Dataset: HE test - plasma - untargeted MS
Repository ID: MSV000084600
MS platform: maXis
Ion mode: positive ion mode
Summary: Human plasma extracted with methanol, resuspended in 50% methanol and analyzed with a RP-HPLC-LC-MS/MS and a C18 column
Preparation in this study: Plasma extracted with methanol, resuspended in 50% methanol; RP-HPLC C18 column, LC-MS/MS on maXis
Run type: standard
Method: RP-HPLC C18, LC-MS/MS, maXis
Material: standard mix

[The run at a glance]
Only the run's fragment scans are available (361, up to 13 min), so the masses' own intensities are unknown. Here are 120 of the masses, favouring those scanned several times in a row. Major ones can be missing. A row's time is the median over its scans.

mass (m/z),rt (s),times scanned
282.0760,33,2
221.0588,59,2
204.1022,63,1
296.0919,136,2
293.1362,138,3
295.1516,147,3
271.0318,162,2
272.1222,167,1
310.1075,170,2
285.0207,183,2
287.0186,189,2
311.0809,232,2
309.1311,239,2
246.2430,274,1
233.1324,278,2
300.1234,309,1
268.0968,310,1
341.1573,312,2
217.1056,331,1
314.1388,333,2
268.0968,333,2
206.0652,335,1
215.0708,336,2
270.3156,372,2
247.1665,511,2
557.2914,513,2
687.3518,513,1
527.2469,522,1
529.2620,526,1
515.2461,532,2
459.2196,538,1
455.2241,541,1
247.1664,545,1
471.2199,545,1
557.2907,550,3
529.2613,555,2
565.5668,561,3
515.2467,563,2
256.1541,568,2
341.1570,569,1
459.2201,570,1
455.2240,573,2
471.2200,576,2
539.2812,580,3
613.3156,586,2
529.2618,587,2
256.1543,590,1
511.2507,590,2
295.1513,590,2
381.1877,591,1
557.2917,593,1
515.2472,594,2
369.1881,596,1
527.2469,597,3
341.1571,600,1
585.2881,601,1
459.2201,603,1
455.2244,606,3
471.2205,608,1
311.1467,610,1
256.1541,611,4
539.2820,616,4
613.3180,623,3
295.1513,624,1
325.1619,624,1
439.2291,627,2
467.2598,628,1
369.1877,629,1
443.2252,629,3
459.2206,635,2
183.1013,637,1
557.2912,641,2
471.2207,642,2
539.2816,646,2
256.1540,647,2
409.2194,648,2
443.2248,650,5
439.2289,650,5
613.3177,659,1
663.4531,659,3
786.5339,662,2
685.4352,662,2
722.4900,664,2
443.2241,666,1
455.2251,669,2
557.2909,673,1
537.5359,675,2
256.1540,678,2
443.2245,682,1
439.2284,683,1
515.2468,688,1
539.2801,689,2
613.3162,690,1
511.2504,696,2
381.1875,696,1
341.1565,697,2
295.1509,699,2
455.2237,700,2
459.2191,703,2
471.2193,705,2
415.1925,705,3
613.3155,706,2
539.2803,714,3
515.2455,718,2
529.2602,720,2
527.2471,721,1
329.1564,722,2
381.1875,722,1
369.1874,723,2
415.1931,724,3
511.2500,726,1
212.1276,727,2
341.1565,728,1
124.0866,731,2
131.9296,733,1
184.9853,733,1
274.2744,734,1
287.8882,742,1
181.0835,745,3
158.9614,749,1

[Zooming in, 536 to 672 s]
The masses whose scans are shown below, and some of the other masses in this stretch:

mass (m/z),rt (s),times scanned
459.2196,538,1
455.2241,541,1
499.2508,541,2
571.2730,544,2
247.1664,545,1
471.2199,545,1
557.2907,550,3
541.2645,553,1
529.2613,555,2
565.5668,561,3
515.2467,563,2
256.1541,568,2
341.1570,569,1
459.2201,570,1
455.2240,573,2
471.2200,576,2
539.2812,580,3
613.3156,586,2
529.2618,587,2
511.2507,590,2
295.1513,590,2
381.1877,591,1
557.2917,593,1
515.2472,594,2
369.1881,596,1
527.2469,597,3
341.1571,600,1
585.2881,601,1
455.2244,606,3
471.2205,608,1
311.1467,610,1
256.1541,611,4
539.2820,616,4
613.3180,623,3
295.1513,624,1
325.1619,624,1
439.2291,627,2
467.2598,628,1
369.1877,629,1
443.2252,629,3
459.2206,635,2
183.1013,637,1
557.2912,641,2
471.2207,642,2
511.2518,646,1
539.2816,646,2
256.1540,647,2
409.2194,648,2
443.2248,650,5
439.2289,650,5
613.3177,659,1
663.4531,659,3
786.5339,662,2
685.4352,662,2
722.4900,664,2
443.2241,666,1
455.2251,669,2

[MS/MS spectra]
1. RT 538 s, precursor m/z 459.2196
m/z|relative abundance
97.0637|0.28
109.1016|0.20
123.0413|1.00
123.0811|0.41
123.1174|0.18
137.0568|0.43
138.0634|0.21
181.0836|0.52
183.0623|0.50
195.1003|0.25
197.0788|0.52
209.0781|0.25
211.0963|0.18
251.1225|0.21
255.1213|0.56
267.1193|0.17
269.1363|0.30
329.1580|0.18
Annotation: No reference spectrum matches. No confident formula. Low-mass fragments fit 123.1174 C9H15+, 109.1016 C8H13+.

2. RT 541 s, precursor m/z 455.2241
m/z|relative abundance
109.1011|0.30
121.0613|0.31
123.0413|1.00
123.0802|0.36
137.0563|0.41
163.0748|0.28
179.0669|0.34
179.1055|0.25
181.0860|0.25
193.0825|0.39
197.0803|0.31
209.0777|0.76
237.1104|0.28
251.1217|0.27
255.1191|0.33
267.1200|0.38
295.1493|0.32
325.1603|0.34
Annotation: C21H36NaO9+; most likely C21H36O9 as [M+Na]+. No structure assigned. Confidence 0.88.
Assigned peaks:
- 163.0748 = C10H11O2+
- 109.1011 = C8H13+

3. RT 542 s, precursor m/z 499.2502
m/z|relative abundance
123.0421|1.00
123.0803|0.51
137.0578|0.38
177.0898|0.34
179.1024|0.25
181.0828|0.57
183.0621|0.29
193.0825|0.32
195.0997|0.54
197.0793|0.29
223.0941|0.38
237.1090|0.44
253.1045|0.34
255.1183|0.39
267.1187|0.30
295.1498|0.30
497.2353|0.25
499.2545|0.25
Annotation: Best ion formula, uncertain: C23H40NaO10+. Confidence 0.56.
Assigned peaks:
- 499.2545 = C23H40NaO10+ (precursor)
- 253.1045 = C11H18NaO5+

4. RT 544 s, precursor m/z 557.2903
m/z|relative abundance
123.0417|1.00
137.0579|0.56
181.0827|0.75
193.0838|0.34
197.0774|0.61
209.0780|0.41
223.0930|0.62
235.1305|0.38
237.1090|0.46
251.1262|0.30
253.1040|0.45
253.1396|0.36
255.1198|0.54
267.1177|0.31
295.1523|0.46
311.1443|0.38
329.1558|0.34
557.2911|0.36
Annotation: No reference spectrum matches. No confident formula.

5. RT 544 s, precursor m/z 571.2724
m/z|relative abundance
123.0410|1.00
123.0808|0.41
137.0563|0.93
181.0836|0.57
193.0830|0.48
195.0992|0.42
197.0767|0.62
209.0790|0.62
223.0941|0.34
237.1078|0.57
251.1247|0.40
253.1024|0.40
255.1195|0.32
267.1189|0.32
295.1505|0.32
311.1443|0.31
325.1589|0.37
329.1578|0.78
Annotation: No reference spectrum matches. No confident formula.

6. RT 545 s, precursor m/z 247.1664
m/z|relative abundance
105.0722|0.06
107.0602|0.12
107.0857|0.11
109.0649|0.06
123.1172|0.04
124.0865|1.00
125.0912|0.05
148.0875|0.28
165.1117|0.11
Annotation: Best ion formula, uncertain: C12H19N6+. Confidence 0.74.
Assigned peaks:
- 148.0875 = C8H10N3+ (loss of C4H9N3)
- 124.0865 = C6H10N3+ (loss of C6H9N3)
- 107.0857 = C8H11+ (loss of C4H8N6)
- 107.0602 = C6H7N2+ (loss of C6H12N4)

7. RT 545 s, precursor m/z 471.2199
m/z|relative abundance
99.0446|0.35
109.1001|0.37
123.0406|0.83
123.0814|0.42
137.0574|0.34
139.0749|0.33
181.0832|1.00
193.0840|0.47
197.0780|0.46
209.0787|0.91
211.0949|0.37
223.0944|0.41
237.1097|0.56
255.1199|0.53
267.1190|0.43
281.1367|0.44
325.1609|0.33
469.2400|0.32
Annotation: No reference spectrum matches. No confident formula. Losses from the precursor: C6H10O4 to 325.1609.

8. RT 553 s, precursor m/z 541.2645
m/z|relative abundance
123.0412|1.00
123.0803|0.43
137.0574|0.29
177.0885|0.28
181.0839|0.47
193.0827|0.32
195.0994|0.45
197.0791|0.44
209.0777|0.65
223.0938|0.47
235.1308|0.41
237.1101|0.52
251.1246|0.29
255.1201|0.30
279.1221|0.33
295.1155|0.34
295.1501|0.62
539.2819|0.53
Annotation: Best ion formula, uncertain: C27H41O11+. The call may need more than this one scan. Much of the strong signal is not assigned to this ion.

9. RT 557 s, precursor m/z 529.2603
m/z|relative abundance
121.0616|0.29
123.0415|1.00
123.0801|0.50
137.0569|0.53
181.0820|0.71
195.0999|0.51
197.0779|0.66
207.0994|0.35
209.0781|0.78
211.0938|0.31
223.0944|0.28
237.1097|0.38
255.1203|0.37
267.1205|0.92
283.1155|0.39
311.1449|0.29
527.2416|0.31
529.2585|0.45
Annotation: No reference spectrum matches. No confident formula.

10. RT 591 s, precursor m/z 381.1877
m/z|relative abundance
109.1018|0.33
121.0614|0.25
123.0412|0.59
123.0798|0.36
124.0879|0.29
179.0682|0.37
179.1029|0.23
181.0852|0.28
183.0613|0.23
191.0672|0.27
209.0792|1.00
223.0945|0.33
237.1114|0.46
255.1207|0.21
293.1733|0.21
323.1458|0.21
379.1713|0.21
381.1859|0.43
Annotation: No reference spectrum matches. No confident formula.

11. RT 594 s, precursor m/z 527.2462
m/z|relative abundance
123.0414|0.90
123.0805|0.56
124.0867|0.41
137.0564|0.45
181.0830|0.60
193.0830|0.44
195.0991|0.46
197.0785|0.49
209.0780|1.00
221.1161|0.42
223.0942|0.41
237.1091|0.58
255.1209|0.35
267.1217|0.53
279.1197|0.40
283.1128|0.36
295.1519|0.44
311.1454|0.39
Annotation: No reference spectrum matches. No confident formula. Low-mass fragments fit 124.0867 C6H10N3+.

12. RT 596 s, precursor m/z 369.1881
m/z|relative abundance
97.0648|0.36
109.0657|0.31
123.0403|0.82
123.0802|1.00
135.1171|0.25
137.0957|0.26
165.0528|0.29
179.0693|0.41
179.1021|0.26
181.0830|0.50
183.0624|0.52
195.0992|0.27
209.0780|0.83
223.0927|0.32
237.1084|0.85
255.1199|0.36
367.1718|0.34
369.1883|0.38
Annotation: C17H30NaO7+; most likely C17H30O7 as [M+Na]+. No structure assigned. Confidence 0.77.
Assigned peaks:
- 369.1883 = C17H30NaO7+ (precursor)
- 165.0528 = C7H10NaO3+
- 135.1171 = C10H15+
- 109.0657 = C7H9O+
- 97.0648 = C6H9O+

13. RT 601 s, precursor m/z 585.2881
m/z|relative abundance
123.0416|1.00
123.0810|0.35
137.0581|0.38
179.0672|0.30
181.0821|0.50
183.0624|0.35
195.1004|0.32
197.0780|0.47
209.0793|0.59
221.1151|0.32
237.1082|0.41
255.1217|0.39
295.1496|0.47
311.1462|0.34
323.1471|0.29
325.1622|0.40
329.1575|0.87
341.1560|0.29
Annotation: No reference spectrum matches. No confident formula.

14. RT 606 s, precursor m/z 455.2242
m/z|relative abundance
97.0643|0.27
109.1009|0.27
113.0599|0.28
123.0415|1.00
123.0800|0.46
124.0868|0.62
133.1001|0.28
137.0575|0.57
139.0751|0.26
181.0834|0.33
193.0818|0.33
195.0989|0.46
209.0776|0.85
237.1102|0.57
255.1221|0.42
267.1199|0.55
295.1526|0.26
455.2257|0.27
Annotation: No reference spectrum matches. No confident formula. Low-mass fragments fit 124.0868 C6H10N3+, 113.0599 C6H9O2+, 109.1009 C8H13+.

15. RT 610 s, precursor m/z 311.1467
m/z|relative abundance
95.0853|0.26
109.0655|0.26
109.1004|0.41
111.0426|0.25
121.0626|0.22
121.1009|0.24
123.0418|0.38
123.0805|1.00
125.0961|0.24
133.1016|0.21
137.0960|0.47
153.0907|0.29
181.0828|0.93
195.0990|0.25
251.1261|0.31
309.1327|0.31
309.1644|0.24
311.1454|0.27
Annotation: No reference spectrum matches. No confident formula. Losses from the precursor: C2H4O2 to 251.1261. Low-mass fragments fit 133.1016 C10H13+, 125.0961 C8H13O+, 95.0853 C7H11+.

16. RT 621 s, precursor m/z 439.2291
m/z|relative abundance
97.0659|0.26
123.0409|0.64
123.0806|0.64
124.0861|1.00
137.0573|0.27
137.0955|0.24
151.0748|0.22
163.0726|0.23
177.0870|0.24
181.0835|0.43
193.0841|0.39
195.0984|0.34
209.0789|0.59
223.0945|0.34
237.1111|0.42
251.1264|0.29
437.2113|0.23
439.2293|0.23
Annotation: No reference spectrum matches. No confident formula.

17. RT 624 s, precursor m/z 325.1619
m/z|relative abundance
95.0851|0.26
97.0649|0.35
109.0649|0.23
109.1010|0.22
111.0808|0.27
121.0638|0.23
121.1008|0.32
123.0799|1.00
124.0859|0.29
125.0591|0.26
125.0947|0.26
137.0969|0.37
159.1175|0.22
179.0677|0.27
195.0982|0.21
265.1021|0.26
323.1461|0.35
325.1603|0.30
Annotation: Best ion formula, uncertain: C15H26NaO6+. Confidence 0.55.
Assigned peaks:
- 325.1603 = C15H26NaO6+ (precursor)
- 159.1175 = C12H15+
- 125.0591 = C7H9O2+
- 111.0808 = C7H11O+
- 109.1010 = C8H13+
- 109.0649 = C7H9O+
- 97.0649 = C6H9O+
- 95.0851 = C7H11+

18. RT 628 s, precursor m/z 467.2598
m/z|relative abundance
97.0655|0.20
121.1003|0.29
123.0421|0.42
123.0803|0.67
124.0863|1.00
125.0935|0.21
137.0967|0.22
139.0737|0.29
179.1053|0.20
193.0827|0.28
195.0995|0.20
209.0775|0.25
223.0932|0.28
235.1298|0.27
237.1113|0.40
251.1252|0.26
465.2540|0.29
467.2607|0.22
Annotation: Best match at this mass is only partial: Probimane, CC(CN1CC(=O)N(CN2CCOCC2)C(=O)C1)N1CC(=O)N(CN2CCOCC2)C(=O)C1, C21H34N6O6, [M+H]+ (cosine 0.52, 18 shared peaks). No confident formula.

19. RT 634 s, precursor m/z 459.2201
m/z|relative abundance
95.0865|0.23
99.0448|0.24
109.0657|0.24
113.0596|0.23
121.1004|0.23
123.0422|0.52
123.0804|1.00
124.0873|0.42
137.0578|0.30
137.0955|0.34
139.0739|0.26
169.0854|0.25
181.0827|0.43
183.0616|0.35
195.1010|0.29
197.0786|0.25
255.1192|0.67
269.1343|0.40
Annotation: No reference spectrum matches. No confident formula. Low-mass fragments fit 124.0873 C6H10N3+, 113.0596 C6H9O2+.

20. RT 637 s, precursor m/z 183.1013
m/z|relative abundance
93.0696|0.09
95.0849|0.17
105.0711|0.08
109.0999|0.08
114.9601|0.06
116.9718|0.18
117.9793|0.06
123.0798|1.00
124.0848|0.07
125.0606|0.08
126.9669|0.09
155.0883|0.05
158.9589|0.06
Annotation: Best ion formula, uncertain: C10H15O3+. The call may need more than this one scan. Confidence 0.84.
Assigned peaks:
- 125.0606 = C7H9O2+ (loss of C3H6O)
- 95.0849 = C7H11+ (loss of C3H4O3)
- 93.0696 = C7H9+ (loss of C3H6O3)

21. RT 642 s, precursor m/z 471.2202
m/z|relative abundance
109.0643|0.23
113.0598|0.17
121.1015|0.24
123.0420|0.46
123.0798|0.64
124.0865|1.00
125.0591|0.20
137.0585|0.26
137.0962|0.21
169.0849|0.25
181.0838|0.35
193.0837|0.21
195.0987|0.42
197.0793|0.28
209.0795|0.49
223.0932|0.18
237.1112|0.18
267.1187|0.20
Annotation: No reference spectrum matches. No confident formula. Low-mass fragments fit 124.0865 C6H10N3+, 113.0598 C6H9O2+.

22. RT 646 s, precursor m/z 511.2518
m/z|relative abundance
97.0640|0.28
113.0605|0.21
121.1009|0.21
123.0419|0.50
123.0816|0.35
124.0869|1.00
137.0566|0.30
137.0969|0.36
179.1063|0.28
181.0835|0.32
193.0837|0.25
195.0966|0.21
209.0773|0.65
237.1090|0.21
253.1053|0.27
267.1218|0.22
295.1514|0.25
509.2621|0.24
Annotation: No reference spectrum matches. No confident formula. Low-mass fragments fit 124.0869 C6H10N3+.

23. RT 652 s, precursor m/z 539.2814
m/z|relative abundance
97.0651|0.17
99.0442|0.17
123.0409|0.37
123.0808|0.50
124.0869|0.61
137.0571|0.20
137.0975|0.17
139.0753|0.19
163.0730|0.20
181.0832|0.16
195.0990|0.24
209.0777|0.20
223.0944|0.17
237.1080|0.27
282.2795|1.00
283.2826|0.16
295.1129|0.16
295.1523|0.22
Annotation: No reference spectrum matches. No confident formula. Low-mass fragments fit 124.0869 C6H10N3+, 99.0442 C5H7O2+, 97.0651 C6H9O+.

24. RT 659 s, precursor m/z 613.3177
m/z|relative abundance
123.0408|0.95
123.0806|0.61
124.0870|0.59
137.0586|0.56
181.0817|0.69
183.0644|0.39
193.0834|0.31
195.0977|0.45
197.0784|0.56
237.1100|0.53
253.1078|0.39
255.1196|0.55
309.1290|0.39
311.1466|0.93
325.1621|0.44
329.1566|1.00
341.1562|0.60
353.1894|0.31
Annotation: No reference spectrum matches. No confident formula. Low-mass fragments fit 124.0870 C6H10N3+.

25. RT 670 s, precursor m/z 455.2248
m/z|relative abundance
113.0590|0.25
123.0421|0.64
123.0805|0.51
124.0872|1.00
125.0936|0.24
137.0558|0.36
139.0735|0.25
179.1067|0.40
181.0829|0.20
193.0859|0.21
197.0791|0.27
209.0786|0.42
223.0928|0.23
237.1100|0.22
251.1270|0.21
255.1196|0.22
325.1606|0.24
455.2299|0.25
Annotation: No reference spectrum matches. No confident formula. Low-mass fragments fit 124.0872 C6H10N3+.

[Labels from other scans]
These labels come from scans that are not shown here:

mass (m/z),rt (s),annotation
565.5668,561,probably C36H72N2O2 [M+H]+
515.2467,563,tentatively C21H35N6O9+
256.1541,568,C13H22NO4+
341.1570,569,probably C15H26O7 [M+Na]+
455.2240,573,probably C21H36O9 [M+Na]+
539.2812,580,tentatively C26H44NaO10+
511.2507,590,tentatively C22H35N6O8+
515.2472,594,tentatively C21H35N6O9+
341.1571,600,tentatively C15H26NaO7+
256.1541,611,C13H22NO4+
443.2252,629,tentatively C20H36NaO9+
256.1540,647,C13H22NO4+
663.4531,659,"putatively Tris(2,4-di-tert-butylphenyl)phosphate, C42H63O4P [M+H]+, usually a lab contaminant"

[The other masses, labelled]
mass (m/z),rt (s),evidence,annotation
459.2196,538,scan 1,unknown
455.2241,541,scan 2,probably C21H36O9 [M+Na]+
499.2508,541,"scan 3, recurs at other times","tentatively C23H40NaO10+ (perhaps background, or a peak's tail)"
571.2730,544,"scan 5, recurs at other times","unknown (perhaps background, or a peak's tail)"
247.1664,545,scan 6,tentatively C12H19N6+
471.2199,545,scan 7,unknown
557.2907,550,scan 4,unknown
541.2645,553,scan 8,tentatively C27H41O11+ (the spectrum may be mixed)
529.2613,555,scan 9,unknown
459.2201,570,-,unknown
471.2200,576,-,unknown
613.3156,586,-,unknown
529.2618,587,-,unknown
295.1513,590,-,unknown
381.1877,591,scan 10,unknown
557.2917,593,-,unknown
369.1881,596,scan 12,probably C17H30O7 [M+Na]+
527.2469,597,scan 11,unknown
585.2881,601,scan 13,unknown
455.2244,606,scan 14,unknown
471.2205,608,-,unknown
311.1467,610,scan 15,unknown
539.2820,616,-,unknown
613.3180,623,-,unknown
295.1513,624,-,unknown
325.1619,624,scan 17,tentatively C15H26NaO6+
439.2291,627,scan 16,unknown
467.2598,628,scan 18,unknown
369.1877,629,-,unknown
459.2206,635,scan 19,unknown
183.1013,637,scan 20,tentatively C10H15O3+
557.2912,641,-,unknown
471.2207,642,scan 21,unknown
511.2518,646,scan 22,unknown
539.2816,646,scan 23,unknown
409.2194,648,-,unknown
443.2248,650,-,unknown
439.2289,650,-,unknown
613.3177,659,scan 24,unknown
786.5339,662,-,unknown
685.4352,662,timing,"probably [M+Na]+ of the molecule that gives 663.4531 (putatively Tris(2,4-di-tert-butylphenyl)phosphate), usually a lab contaminant"
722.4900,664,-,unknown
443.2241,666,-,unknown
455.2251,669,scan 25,unknown

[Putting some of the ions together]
- At 659 s, 2 masses probably come from one molecule, putatively Tris(2,4-di-tert-butylphenyl)phosphate (C42H63O4P), usually a lab contaminant: 663.4531 [M+H]+ and 685.4352 [M+Na]+.